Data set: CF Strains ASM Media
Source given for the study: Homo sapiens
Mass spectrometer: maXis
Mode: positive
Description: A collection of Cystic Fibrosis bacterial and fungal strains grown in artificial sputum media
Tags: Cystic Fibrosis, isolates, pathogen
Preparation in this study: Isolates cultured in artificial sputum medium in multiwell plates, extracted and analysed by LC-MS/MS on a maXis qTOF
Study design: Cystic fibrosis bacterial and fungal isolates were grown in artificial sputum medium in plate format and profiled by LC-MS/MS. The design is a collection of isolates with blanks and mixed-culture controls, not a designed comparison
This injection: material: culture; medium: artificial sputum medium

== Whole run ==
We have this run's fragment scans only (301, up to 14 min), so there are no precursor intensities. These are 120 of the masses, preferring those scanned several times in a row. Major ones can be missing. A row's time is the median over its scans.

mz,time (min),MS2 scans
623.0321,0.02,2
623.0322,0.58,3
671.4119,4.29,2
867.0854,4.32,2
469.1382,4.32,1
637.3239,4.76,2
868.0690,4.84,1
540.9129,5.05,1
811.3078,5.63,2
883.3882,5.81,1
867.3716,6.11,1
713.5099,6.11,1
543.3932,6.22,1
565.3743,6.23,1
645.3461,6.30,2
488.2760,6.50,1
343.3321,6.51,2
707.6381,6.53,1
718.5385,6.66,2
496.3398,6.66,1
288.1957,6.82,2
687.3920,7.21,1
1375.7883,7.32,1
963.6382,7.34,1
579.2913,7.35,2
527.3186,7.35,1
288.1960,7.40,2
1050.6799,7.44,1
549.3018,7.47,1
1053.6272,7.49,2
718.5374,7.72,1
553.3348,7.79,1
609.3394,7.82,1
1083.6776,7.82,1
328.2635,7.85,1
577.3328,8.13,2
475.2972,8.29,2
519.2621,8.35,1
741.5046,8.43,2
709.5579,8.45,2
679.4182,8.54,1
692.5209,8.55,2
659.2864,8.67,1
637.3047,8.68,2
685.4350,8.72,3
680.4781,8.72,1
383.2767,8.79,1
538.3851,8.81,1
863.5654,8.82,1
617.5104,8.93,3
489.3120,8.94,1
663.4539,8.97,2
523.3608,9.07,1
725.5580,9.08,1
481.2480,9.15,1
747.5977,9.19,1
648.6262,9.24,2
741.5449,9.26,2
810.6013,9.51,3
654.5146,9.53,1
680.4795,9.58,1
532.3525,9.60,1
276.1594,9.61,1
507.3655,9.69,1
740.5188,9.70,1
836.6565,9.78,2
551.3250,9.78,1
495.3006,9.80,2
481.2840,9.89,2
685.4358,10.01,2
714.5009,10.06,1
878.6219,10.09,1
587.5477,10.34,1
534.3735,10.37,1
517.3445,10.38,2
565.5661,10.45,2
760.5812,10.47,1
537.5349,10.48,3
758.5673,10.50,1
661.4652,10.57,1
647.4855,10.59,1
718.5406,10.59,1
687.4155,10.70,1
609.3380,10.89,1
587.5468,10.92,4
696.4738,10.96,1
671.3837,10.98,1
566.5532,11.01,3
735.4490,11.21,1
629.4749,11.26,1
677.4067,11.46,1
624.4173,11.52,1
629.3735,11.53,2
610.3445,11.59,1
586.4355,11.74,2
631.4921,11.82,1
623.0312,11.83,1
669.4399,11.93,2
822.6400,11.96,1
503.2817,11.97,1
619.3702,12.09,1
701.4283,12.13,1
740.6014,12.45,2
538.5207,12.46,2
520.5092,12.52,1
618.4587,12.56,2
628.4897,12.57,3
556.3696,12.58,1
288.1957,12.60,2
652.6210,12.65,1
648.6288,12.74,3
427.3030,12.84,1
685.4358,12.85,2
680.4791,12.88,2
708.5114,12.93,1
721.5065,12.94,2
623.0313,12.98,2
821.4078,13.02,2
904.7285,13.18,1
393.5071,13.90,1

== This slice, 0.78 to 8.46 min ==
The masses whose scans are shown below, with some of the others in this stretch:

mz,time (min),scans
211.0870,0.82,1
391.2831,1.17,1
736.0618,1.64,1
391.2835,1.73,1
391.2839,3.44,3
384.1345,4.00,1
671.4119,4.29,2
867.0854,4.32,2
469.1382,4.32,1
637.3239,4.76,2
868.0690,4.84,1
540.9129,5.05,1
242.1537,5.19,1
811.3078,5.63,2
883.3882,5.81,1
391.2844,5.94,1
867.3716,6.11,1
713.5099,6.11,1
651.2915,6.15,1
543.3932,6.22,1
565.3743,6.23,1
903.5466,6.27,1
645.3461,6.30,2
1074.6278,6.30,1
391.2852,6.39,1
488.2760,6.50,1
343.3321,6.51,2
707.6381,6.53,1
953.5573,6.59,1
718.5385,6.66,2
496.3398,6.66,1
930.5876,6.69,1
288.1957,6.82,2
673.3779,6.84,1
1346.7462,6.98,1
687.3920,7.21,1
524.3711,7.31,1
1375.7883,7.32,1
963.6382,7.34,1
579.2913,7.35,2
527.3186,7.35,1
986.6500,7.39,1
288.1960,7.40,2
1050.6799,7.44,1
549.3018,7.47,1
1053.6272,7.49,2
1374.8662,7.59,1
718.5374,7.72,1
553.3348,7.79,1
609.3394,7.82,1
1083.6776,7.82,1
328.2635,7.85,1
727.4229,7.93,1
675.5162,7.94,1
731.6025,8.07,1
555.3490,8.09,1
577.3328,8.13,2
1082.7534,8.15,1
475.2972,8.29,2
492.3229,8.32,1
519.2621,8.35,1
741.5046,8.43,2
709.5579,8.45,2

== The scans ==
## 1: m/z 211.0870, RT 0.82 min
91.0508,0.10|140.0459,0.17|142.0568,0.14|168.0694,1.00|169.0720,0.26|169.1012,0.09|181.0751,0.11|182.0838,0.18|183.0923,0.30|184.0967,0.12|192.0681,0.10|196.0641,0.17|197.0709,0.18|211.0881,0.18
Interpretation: Likely Pyocyanin, C[n+]1c2ccccc2nc2c([O-])cccc21 (C13H10N2O, [M+H]+). Likely class: Diazanaphthalenes.
Fragment ions:
  m/z 211.0881 C13H11N2O+ precursor
  m/z 197.0709 C12H9N2O+ loss of CH2
  m/z 183.0923 C12H11N2+ loss of CO
  m/z 181.0751 C12H9N2+ loss of CH2O
Ranked candidates for C13H10N2O [M+H]+:
  75% Pyocyanin, C[n+]1c2ccccc2nc2c([O-])cccc21
  25% none of these

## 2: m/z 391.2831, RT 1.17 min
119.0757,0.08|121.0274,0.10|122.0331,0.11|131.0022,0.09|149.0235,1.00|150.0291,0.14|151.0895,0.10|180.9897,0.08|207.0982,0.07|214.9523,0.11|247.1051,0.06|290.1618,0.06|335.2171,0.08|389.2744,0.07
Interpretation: Tentatively Diisooctyl phthalate, CC(C)CCCCCOC(=O)c1ccccc1C(=O)OCCCCCC(C)C or a related isomer (C24H38O4, [M+H]+).
Fragment ions:
  m/z 149.0235 C8H5O3+
  m/z 121.0274 C7H5O2+

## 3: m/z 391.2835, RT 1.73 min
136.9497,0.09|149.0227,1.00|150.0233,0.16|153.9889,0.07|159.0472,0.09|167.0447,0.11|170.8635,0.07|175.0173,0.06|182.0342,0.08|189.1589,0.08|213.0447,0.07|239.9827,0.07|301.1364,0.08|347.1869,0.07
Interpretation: Best ion formula, uncertain: C24H39O4+. Likely class: Benzene and substituted derivatives.
Fragment ions:
  m/z 149.0227 C8H5O3+

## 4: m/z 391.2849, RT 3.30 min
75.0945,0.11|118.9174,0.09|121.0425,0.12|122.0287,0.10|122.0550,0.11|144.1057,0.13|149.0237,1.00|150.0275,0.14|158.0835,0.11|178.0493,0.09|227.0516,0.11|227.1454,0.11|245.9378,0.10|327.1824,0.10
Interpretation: Best ion formula, uncertain: C24H39O4+. Much of the strong signal is not assigned to this ion.

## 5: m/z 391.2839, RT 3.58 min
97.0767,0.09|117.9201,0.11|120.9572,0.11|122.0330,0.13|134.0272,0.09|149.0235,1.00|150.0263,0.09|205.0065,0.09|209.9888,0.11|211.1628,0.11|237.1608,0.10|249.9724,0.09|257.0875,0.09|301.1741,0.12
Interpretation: Best ion formula, uncertain: C24H39O4+.
Fragment ions:
  m/z 149.0235 C8H5O3+

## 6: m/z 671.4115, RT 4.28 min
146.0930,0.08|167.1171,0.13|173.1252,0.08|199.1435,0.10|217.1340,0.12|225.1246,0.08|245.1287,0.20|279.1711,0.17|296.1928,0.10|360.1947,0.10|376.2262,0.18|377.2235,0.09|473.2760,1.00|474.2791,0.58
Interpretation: Best ion formula, uncertain: C35H55N6O7+.
Fragment ions:
  m/z 377.2235 C24H29N2O2+
  m/z 296.1928 C10H26N5O5+
  m/z 279.1711 C15H23N2O3+
  m/z 245.1287 C14H17N2O2+
  m/z 225.1246 C11H17N2O3+
  m/z 217.1340 C13H17N2O+
  m/z 199.1435 C10H19N2O2+
  m/z 167.1171 C9H15N2O+
  m/z 146.0930 C5H12N3O2+
Ranked candidates for C35H54N6O7 [M+H]+:
  18% CC(C)CC(NC(=O)C(Cc1ccccc1)NC(=O)C1CCCN1C(=O)C1CCCN1C(=O)C(NC(=O)C(N)C(C)C)C(C)C)C(=O)O
  82% none of these

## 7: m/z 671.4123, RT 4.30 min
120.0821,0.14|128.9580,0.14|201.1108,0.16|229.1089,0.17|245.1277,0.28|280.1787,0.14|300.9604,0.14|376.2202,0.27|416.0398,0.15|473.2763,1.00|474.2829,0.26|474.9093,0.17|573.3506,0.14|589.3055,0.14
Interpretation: Ion C35H55N6O7+, likely [M+H]+ of C35H54N6O7; structure open. This scan alone may not settle the call.
Fragment ions:
  m/z 474.2829 C27H40NO6+
  m/z 473.2763 C25H37N4O5+
  m/z 245.1277 C14H17N2O2+
  m/z 120.0821 C8H10N+
Ranked candidates for C35H54N6O7 [M+H]+:
  46% CC(C)CC(NC(=O)C(Cc1ccccc1)NC(=O)C1CCCN1C(=O)C1CCCN1C(=O)C(NC(=O)C(N)C(C)C)C(C)C)C(=O)O
  4% CCC(C)C(NC(=O)C(Cc1ccccc1)NC(=O)C1CCCN1C(=O)C1CCCN1C(=O)C(NC(=O)C(N)C(C)C)C(C)C)C(=O)O (in silico)
  50% none of these

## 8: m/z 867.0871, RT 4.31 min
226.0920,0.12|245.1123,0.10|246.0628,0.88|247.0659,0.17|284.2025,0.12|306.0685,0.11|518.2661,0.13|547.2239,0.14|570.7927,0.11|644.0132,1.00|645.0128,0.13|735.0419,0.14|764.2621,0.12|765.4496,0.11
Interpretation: Mass differences fit C5H8O4 to 735.0419. No formula scored well. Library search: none.

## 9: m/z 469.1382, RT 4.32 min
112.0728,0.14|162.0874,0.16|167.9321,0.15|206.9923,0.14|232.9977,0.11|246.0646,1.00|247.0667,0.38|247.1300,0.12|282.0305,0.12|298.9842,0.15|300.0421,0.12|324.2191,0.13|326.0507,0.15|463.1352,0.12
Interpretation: Best ion formula, uncertain: C26H18N6NaO2+. Another ion of the same compound would help confirm this.

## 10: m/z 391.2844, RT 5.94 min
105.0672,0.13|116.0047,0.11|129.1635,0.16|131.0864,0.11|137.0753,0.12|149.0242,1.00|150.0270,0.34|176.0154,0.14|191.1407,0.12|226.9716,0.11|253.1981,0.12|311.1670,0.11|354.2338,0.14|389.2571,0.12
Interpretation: Ion formula C24H39O4+; adduct and structure open. Much of the strong signal is not assigned to this ion.

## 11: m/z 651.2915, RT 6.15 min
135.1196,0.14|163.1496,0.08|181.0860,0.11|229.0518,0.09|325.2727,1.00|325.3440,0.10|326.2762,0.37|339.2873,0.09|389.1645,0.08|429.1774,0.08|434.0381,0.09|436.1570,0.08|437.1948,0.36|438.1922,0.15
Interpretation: By mass alone: 163.1496 C12H19+. No formula scored well. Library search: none.

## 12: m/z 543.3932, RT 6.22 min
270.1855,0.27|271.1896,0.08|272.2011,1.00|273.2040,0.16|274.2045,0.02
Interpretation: Best ion formula, uncertain: C36H51N2O2+.
Fragment ions:
  m/z 272.2011 C18H26NO+
  m/z 270.1855 C18H24NO+

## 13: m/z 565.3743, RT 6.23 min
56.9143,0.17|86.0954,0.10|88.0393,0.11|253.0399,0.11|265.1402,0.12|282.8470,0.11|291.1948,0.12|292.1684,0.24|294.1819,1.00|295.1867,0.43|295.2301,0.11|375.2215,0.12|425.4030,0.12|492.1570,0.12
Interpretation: Best ion formula, uncertain: C36H50N2NaO2+. Another ion of the same compound would help confirm this.
Fragment ions:
  m/z 294.1819 C18H25NNaO+
  m/z 88.0393 C3H6NO2+
  m/z 86.0954 C5H12N+

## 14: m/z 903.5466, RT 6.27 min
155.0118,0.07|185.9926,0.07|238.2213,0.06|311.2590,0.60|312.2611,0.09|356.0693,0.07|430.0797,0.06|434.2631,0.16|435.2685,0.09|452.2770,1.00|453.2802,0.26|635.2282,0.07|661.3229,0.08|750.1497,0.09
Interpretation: Best ion formula, uncertain: C42H85N2O14P2+. This scan alone may not settle the call.
Fragment ions:
  m/z 661.3229 C27H55N2O12P2+

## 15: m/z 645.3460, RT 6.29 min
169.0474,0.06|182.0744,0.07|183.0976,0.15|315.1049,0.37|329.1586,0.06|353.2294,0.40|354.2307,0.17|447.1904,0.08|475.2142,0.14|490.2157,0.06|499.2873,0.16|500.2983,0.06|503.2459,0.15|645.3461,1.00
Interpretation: Best ion formula, uncertain: C30H54NaO13+.
Fragment ions:
  m/z 645.3461 C30H54NaO13+ precursor
  m/z 499.2873 C24H44NaO9+
  m/z 169.0474 C6H10NaO4+
Ranked candidates for C30H54O13 [M+Na]+:
  11% CCCCCCCC(CC(=O)O)OC(=O)CC(CCCCC)OC1OC(C)C(O)C(O)C1OC1OC(C)C(O)C(O)C1O
  4% CCCCCCCC(CC(=O)OC(CCCCC)CC(=O)O)OC1OC(C)C(O)C(O)C1OC1OC(C)C(O)C(O)C1O
  85% none of these

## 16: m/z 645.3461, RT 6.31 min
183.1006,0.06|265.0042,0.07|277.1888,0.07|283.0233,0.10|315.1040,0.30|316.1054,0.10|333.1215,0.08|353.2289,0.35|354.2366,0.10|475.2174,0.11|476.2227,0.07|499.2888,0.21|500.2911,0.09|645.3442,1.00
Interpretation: Best ion formula, uncertain: C30H54NaO13+.
Fragment ions:
  m/z 645.3442 C30H54NaO13+ precursor
  m/z 499.2888 C24H44NaO9+
Ranked candidates for C30H54O13 [M+Na]+:
  10% CCCCCCCC(CC(=O)O)OC(=O)CC(CCCCC)OC1OC(C)C(O)C(O)C1OC1OC(C)C(O)C(O)C1O
  10% CCCCCCC(CC(=O)O)OC(=O)CC(CCCCCC)OC1OC(C)C(O)C(O)C1OC1OC(C)C(O)C(O)C1O
  4% CCCCCCCC(CC(=O)OC(CCCCC)CC(=O)O)OC1OC(C)C(O)C(O)C1OC1OC(C)C(O)C(O)C1O
  76% none of these

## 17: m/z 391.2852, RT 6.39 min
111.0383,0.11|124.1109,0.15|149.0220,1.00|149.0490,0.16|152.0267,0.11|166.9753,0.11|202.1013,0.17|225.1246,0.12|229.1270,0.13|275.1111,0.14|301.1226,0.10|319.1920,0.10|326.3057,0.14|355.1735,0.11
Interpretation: Best ion formula, uncertain: C24H39O4+. Much of the strong signal is not assigned to this ion.

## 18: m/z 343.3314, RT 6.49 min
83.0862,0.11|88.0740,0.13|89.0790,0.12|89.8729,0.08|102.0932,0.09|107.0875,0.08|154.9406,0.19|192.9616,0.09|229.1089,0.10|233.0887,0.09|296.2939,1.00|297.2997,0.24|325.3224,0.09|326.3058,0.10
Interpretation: Best ion formula, uncertain: C20H43N2O2+.
Fragment ions:
  m/z 326.3058 C20H40NO2+ loss of NH3
  m/z 325.3224 C20H41N2O+ loss of H2O
  m/z 296.2939 C19H38NO+ loss of CH5NO
  m/z 83.0862 C6H11+

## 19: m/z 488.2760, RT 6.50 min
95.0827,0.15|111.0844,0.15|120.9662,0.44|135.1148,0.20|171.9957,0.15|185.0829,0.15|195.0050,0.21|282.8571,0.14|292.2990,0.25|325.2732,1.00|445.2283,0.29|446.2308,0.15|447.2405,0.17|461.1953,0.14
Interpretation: Best ion formula, uncertain: C22H44NNaO7P+. This scan alone may not settle the call.

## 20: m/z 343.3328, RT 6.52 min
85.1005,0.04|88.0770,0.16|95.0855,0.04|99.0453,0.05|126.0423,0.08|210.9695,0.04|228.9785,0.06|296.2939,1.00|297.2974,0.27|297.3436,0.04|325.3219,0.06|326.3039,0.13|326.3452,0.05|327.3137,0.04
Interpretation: Best ion formula, uncertain: C20H43N2O2+.
Fragment ions:
  m/z 326.3039 C20H40NO2+ loss of NH3
  m/z 325.3219 C20H41N2O+ loss of H2O
  m/z 296.2939 C19H38NO+ loss of CH5NO
  m/z 99.0453 C5H7O2+
  m/z 95.0855 C7H11+
  m/z 88.0770 C4H10NO+
  m/z 85.1005 C6H13+

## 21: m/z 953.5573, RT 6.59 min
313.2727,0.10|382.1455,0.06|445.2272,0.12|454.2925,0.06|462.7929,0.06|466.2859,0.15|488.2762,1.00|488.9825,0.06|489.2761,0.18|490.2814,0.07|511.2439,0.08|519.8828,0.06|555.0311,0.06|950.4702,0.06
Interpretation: Best ion formula, uncertain: C44H88N2NaO14P2+. Another ion of the same compound would help confirm this.

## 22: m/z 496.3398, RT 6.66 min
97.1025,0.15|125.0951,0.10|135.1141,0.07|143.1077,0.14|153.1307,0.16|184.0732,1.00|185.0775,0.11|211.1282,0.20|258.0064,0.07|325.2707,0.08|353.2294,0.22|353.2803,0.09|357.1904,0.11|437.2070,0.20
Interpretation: Best ion formula, uncertain: C24H51NO7P+.
Fragment ions:
  m/z 353.2803 C18H42O4P+
  m/z 184.0732 C5H15NO4P+
  m/z 143.1077 C8H15O2+
  m/z 125.0951 C8H13O+
  m/z 97.1025 C7H13+

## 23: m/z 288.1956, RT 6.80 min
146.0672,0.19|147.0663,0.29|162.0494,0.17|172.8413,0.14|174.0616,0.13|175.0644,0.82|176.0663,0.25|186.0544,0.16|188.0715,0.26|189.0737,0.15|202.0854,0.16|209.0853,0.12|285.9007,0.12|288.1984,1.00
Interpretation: Ion formula C18H26NO2+; adduct and structure open. Much of the strong signal is not assigned to this ion.

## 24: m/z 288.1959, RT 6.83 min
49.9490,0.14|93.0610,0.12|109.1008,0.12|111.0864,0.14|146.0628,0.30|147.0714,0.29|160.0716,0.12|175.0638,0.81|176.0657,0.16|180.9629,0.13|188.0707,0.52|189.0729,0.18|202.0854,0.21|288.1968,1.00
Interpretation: Ion formula C18H26NO2+; adduct and structure open.

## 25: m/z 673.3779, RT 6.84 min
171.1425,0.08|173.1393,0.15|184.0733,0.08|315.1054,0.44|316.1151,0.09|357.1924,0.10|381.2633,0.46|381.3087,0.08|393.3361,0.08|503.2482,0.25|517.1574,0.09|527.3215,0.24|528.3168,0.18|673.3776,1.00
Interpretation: Ion C32H58NaO13+, likely [M+Na]+ of C32H58O13; structure open.
Fragment ions:
  m/z 673.3776 C32H58NaO13+ precursor
  m/z 357.1924 C18H29O7+
Ranked candidates for C32H58O13 [M+Na]+:
  38% Rha-Rha-C10-C10, CCCCCCCC(CC(=O)O)OC(=O)CC(CCCCCCC)OC1OC(C)C(O)C(O)C1OC1OC(C)C(O)C(O)C1O
  10% CCCCCCCC(CC(=O)O)OC(=O)CC(CCCCCCC)OC1OC(C)C(O)C(OC2OC(C)C(O)C(O)C2O)C1O
  9% CCCCCC(C)C(CC(=O)O)OC(=O)CC(OC1OC(C)C(O)C(O)C1OC1OC(C)C(O)C(O)C1O)C(C)CCCCC
  43% none of these

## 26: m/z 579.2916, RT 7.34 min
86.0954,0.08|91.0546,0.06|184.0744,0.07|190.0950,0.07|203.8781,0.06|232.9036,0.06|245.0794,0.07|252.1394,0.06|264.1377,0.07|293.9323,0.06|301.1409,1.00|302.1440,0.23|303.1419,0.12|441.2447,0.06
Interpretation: Best ion formula, uncertain: C32H44NaO8+. This scan alone may not settle the call.
Fragment ions:
  m/z 301.1409 C16H22NaO4+
  m/z 91.0546 C7H7+

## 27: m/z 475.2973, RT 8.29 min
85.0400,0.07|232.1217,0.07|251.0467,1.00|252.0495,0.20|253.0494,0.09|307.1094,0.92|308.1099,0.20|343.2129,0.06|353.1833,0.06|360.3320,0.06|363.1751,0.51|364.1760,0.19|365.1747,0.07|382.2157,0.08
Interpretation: [M+H]+ of C28H43O4P; best candidate, uncertain: bis(2,4-ditert-butylphenyl) hydrogen phosphate, CC(C)(C)c1ccc(OP(=O)(O)Oc2ccc(C(C)(C)C)cc2C(C)(C)C)c(C(C)(C)C)c1. Likely class: Organic phosphoric acids and derivatives.
Fragment ions:
  m/z 363.1751 C20H28O4P+
  m/z 307.1094 C16H20O4P+
  m/z 251.0467 C12H12O4P+
Ranked candidates for C28H43O4P [M+H]+:
  66% bis(2,4-ditert-butylphenyl) hydrogen phosphate, CC(C)(C)c1ccc(OP(=O)(O)Oc2ccc(C(C)(C)C)cc2C(C)(C)C)c(C(C)(C)C)c1
  34% none of these

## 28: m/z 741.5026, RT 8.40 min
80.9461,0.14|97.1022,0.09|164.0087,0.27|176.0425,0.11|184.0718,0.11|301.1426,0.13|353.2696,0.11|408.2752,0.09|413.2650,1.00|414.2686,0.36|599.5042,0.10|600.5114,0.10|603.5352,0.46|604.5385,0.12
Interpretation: By mass alone: 97.1022 C7H13+. No formula scored well. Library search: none.

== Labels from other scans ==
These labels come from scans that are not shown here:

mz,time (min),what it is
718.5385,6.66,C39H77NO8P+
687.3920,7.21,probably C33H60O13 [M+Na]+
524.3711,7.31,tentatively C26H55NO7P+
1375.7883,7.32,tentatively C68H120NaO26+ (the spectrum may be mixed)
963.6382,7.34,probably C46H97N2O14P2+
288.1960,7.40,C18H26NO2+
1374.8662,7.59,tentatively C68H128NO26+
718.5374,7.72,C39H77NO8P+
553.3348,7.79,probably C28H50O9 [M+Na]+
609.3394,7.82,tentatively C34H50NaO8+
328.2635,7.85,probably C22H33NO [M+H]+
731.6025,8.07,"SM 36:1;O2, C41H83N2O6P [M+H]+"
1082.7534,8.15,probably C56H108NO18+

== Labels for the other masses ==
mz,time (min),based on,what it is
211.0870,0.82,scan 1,"likely Pyocyanin, C13H10N2O [M+H]+"
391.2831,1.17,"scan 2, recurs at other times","tentatively Diisooctyl phthalate or an isomer, C24H38O4 [M+H]+, usually a lab contaminant (perhaps background, or a peak's tail)"
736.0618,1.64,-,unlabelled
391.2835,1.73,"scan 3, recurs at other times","tentatively C24H39O4+ (perhaps background, or a peak's tail)"
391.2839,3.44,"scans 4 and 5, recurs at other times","tentatively C24H39O4+ (the spectrum may be mixed) (perhaps background, or a peak's tail)"
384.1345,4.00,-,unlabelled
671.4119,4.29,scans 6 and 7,probably C35H54N6O7 [M+H]+
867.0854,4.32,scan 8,unlabelled
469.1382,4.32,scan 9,tentatively C26H18N6NaO2+
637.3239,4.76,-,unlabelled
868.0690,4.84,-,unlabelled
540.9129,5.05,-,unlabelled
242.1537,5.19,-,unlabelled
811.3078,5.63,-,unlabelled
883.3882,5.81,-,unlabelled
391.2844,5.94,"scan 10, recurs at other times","probably C24H39O4+ (the spectrum may be mixed) (perhaps background, or a peak's tail)"
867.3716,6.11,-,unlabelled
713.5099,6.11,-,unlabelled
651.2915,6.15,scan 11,unlabelled
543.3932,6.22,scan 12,tentatively C36H51N2O2+
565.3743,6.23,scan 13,tentatively C36H50N2NaO2+
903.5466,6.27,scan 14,tentatively C42H85N2O14P2+
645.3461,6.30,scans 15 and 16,tentatively C30H54NaO13+
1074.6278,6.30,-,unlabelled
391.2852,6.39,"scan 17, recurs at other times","tentatively C24H39O4+ (the spectrum may be mixed) (perhaps background, or a peak's tail)"
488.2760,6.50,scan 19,tentatively C22H44NNaO7P+
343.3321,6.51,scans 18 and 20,tentatively C20H43N2O2+
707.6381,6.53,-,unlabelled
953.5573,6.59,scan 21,tentatively C44H88N2NaO14P2+
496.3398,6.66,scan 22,tentatively C24H51NO7P+
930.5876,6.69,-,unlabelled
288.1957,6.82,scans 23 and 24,probably C18H26NO2+ (the spectrum may be mixed)
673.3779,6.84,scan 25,probably C32H58O13 [M+Na]+
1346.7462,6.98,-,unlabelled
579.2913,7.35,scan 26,tentatively C32H44NaO8+
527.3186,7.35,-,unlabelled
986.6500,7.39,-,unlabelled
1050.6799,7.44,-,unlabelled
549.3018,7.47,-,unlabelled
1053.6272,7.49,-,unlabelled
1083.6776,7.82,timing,probably [2M+Na]+ of the molecule that gives 553.3348 (C28H50O9)
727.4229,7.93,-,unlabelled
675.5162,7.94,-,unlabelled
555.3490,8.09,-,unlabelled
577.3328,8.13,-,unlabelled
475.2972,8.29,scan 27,"tentatively bis(2,4-ditert-butylphenyl) hydrogen phosphate, C28H43O4P [M+H]+, usually a lab contaminant"
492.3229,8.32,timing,"probably [M+NH4]+ of the molecule that gives 475.2972 (C28H43O4P), usually a lab contaminant"
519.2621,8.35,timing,"probably [M+2Na-H]+ of the molecule that gives 475.2972 (C28H43O4P), usually a lab contaminant"
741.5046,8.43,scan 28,unlabelled
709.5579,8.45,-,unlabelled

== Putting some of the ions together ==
- At 7.79 min, 2 masses probably come from one molecule, C28H50O9: 553.3348 [M+Na]+ and 1083.6776 [2M+Na]+.
- At 8.29 min, 3 masses probably come from one molecule, tentatively bis(2,4-ditert-butylphenyl) hydrogen phosphate (C28H43O4P), usually a lab contaminant: 475.2972 [M+H]+, 492.3229 [M+NH4]+ and 519.2621 [M+2Na-H]+.